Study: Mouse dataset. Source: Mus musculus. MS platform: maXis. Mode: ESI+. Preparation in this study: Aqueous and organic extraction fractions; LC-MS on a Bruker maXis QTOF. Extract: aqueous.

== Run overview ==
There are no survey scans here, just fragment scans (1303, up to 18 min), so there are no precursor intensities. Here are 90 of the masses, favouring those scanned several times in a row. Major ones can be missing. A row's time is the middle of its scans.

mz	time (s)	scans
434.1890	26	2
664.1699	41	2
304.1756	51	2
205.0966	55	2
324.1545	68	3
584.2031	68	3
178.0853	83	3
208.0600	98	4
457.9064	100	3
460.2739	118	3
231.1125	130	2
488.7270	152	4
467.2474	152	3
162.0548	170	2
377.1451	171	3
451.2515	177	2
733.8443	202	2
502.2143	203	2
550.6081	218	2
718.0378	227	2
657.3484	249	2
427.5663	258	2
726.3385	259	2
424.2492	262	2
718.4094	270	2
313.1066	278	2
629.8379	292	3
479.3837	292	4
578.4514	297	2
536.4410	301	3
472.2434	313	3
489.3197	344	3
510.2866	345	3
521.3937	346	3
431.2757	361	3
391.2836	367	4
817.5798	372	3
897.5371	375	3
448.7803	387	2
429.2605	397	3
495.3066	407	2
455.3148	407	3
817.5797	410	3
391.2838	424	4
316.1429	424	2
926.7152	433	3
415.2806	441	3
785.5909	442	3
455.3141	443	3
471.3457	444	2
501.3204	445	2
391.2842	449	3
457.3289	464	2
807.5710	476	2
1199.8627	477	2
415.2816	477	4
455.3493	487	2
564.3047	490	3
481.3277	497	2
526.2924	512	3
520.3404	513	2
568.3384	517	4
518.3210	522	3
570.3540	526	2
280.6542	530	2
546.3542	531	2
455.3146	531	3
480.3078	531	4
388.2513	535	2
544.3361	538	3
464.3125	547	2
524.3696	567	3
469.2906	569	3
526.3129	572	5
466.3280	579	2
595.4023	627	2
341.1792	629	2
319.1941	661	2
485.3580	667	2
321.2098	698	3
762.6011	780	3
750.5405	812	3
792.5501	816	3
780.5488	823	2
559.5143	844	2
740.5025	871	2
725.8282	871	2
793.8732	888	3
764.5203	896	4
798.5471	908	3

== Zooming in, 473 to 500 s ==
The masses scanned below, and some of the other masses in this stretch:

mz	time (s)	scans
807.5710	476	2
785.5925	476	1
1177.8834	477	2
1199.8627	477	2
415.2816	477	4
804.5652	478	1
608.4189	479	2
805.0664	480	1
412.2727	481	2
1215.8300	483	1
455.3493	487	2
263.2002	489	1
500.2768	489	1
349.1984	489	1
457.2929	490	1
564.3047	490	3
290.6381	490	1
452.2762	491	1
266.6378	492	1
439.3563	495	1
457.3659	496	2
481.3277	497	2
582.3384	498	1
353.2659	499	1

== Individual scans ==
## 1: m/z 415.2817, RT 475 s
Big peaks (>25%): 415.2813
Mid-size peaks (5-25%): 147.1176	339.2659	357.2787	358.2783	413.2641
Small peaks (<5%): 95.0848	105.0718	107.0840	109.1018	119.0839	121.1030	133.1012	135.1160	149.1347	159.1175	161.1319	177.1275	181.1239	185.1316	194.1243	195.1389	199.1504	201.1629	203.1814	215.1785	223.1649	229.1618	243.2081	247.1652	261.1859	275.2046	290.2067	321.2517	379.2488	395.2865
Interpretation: [M+Na]+ of C24H40O4; probably Deoxycholic acid, CC(CCC(=O)O)C1CCC2C3CCC4CC(O)CCC4(C)C3CC(O)C12C or a near isomer. (p = 0.90). Class: Steroids and steroid derivatives.
Annotated peaks: 95.0848 = C7H11+; 107.0840 = C8H11+; 109.1018 = C8H13+; 119.0839 = C9H11+; 133.1012 = C10H13+; 135.1160 = C10H15+; 161.1319 = C12H17+; 177.1275 = C12H17O+; 185.1316 = C14H17+; 201.1629 = C15H21+; 215.1785 = C16H23+; 223.1649 = C12H24NaO2+; 247.1652 = C14H24NaO2+; 357.2787 = C24H37O2+; 415.2813 = C24H40NaO4+ precursor
Candidates for C24H40O4 [M+Na]+, with the chance of each: Deoxycholic acid, CC(CCC(=O)O)C1CCC2C3CCC4CC(O)CCC4(C)C3CC(O)C12C: 43%; CC(CCC(=O)O)C1CCC2C3CCC4CC(O)CCC4(C)C3C(O)CC12C: 6%; ChenoDeoxyCholic acid, CC(CCC(=O)O)C1CCC2C3C(O)CC4CC(O)CCC4(C)C3CCC12C: 5%; CC(CCC(=O)O)C1CC(O)C2C3CCC4CC(O)CCC4(C)C3CCC12C: 3%; Avideoxycholic acid, CC(CCC(=O)O)C1C(O)CC2C3CCC4CC(O)CCC4(C)C3CCC21C: 3%; other: 40%

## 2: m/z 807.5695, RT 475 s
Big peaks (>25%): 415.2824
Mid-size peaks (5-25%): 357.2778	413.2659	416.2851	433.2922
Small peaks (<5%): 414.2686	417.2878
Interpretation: Appears at about the same time as scan 1, and together they fit one molecule, C24H40O4, as [M+Na]+ there and [2M+Na]+ here. That would make the ion C48H80NaO8+.
Annotated peaks: 357.2778 = C24H37O2+

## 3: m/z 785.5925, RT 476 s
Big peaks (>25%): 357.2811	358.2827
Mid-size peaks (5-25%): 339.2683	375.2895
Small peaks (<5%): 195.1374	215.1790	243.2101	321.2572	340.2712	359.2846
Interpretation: Elutes with scan 1, and together they fit one molecule, C24H40O4, as [M+Na]+ there and [2M+H]+ here. That would make the ion C48H81O8+.

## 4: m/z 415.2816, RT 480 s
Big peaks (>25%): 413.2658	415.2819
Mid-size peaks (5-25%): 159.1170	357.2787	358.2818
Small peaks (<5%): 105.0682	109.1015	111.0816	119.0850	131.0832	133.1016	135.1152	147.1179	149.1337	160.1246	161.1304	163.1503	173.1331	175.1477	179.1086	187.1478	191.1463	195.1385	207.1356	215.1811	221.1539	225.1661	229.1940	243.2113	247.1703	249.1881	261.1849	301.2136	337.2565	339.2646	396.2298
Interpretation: Composition C24H40NaO4+; not identified further. (p = 1.00). Class: Steroids and steroid derivatives.
Annotated peaks: 105.0682 = C8H9+; 109.1015 = C8H13+; 119.0850 = C9H11+; 133.1016 = C10H13+; 135.1152 = C10H15+; 159.1170 = C12H15+; 175.1477 = C13H19+; 187.1478 = C14H19+; 221.1539 = C14H21O2+; 229.1940 = C17H25+; 243.2113 = C18H27+; 261.1849 = C17H25O2+; 357.2787 = C24H37O2+; 415.2819 = C24H40NaO4+ precursor

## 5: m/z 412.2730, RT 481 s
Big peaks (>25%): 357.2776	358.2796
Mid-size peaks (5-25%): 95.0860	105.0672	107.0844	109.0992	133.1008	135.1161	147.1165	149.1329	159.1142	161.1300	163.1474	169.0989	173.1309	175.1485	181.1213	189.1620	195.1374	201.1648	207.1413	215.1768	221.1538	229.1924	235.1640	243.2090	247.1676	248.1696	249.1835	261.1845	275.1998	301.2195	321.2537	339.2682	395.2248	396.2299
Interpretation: Low-mass fragments fit 163.1474 C12H19+, 147.1165 C11H15+, 135.1161 C10H15+, 133.1008 C10H13+, 107.0844 C8H11+, 95.0860 C7H11+.

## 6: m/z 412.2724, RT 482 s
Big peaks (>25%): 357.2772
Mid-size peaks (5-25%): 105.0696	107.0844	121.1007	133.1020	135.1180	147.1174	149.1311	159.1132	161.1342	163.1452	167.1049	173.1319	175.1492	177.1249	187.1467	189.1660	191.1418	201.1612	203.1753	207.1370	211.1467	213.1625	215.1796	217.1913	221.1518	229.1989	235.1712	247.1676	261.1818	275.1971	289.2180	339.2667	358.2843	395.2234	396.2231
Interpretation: Low-mass fragments fit 173.1319 C13H17+, 121.1007 C9H13+, 105.0696 C8H9+.

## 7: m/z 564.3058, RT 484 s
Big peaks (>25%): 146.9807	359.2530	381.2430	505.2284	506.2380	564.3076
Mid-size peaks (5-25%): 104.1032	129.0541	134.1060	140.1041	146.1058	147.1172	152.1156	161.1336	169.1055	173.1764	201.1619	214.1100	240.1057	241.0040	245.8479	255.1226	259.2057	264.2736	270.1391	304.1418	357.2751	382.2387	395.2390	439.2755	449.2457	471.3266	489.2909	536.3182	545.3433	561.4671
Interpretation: Probably LPC 20:5, C28H48NO7P, as [M+Na]+. (p = 0.76).
Annotated peaks: 129.0541 = C6H9O3+; 140.1041 = C6H15NNaO+; 146.9807 = C2H5NaO4P+; 147.1172 = C11H15+; 201.1619 = C15H21+; 259.2057 = C18H27O+; 359.2530 = C21H36NaO3+; 381.2430 = C25H33O3+; 505.2284 = C25H39NaO7P+; 506.2380 = C25H40NaO7P+•; 564.3076 = C28H48NNaO7P+ precursor

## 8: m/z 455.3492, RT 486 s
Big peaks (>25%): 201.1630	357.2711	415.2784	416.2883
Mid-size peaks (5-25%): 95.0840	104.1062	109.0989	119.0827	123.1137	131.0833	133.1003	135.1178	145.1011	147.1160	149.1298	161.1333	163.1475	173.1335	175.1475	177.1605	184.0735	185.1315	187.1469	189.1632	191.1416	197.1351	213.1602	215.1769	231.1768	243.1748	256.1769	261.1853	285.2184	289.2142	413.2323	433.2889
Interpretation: Best ion formula, uncertain: C30H47O3+. Some main peaks are unassigned, so the spectrum may be mixed.

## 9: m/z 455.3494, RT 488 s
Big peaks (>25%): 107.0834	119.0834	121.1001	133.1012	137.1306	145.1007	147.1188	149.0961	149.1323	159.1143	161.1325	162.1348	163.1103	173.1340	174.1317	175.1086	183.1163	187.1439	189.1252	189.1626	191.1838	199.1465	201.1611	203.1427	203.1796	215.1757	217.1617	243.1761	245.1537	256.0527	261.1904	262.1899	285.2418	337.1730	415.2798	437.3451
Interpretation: Best ion formula, uncertain: C30H47O3+.

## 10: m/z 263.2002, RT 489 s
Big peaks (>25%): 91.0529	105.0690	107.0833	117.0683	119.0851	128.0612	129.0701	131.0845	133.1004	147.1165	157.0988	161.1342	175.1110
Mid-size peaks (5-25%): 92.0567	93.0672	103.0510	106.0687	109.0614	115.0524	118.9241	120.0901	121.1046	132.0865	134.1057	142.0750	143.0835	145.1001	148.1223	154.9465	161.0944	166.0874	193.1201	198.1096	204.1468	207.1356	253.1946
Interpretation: Composition C17H27O2+; not identified further. (p = 1.00).
Annotated peaks: 91.0529 = C7H7+; 105.0690 = C8H9+; 115.0524 = C9H7+; 117.0683 = C9H9+; 119.0851 = C9H11+; 128.0612 = C10H8+•; 129.0701 = C10H9+; 131.0845 = C10H11+; 133.1004 = C10H13+; 143.0835 = C11H11+; 145.1001 = C11H13+; 147.1165 = C11H15+; 161.0944 = C11H13O+; 175.1110 = C12H15O+; 193.1201 = C12H17O2+; 207.1356 = C13H19O2+

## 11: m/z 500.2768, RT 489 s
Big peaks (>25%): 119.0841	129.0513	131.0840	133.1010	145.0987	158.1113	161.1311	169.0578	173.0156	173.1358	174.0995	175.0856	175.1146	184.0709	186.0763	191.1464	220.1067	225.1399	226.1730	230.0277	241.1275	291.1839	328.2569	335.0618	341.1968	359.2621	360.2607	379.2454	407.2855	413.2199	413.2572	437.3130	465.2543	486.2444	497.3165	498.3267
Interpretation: Best ion formula, uncertain: C25H43NO7P+.

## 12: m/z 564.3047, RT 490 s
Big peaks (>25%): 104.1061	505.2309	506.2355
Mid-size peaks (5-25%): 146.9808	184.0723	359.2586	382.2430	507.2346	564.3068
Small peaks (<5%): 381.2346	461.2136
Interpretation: Probably LPC 20:5, C28H48NO7P, as [M+Na]+. (p = 0.71).
Annotated peaks: 104.1061 = C5H14NO+; 146.9808 = C2H5NaO4P+; 505.2309 = C25H39NaO7P+; 564.3068 = C28H48NNaO7P+ precursor

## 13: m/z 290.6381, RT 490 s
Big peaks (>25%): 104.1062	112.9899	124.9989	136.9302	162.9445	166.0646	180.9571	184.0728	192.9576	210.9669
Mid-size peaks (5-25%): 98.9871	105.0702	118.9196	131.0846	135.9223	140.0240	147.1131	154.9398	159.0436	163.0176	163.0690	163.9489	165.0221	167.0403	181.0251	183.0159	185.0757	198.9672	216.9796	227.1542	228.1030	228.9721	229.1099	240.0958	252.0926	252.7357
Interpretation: No annotation.

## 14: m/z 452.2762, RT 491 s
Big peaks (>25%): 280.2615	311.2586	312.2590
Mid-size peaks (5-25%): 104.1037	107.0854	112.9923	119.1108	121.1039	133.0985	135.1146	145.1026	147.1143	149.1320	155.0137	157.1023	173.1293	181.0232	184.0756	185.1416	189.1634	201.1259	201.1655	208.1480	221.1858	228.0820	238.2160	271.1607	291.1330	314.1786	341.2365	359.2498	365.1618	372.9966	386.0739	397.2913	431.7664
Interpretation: Composition C21H43NO7P+; not identified further. This scan alone may not settle the call.

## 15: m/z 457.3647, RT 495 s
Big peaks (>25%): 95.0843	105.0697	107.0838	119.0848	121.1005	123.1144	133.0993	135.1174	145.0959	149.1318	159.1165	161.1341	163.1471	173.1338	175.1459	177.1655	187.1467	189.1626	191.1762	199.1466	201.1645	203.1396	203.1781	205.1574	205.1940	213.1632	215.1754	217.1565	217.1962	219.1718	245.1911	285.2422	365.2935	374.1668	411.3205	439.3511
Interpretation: Composition C30H49O3+; not identified further. (p = 0.93).
Annotated peaks: 95.0843 = C7H11+; 105.0697 = C8H9+; 107.0838 = C8H11+; 119.0848 = C9H11+; 121.1005 = C9H13+; 133.0993 = C10H13+; 149.1318 = C11H17+; 159.1165 = C12H15+; 163.1471 = C12H19+; 175.1459 = C13H19+; 187.1467 = C14H19+; 189.1626 = C14H21+; 199.1466 = C15H19+; 203.1781 = C15H23+; 205.1574 = C14H21O+; 205.1940 = C15H25+; 213.1632 = C16H21+; 217.1565 = C15H21O+; 219.1718 = C15H23O+; 285.2422 = C17H33O3+; 411.3205 = C28H43O2+

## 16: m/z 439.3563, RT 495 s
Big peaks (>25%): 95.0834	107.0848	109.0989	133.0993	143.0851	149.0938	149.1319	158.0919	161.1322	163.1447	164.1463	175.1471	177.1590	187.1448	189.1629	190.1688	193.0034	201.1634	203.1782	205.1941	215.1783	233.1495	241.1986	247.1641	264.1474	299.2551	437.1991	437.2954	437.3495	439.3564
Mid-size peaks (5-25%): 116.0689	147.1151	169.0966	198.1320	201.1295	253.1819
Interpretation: Composition C30H47O2+; not identified further. Some main peaks are unassigned, so the spectrum may be mixed.

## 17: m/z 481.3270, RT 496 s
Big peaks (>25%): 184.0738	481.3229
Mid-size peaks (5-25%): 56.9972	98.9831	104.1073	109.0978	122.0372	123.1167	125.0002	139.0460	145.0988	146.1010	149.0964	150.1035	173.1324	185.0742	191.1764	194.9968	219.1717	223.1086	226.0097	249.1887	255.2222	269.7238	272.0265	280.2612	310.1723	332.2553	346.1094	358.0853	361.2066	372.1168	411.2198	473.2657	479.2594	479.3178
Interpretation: Low-mass fragments fit 173.1324 C13H17+, 149.0964 C10H13O+, 123.1167 C9H15+, 104.1073 C5H14NO+, 56.9972 C2HO2+.

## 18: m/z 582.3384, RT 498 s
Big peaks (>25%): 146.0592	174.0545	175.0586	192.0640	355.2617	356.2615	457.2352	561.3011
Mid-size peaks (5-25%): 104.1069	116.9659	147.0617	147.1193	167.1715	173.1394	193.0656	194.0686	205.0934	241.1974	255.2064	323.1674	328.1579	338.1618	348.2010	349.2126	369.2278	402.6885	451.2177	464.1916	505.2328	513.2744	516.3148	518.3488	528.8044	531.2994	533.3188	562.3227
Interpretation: Low-mass fragments fit 104.1069 C5H14NO+.

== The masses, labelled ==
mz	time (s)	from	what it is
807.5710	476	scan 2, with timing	probably [2M+Na]+ of the molecule that gives 415.2816 (likely Deoxycholic acid or an isomer)
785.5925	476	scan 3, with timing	probably [2M+H]+ of the molecule that gives 415.2816 (likely Deoxycholic acid or an isomer)
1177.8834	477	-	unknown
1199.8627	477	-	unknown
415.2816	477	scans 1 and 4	likely Deoxycholic acid or an isomer, C24H40O4 [M+Na]+
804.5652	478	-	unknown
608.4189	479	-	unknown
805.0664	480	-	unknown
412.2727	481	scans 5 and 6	unknown
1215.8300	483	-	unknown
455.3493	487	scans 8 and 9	tentatively C30H47O3+ (the spectrum may be mixed)
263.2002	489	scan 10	C17H27O2+
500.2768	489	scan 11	tentatively C25H43NO7P+
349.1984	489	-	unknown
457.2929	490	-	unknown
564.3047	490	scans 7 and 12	likely LPC 20:5, C28H48NO7P [M+Na]+
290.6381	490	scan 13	unknown
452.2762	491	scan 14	probably C21H43NO7P+
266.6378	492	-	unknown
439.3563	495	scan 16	probably C30H47O2+ (the spectrum may be mixed)
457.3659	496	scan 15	C30H49O3+
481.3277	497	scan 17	unknown
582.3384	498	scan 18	unknown
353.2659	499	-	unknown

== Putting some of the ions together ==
- At 477 s, 3 masses probably come from one molecule, likely Deoxycholic acid or an isomer (C24H40O4): 415.2816 [M+Na]+, 785.5925 [2M+H]+ and 807.5710 [2M+Na]+.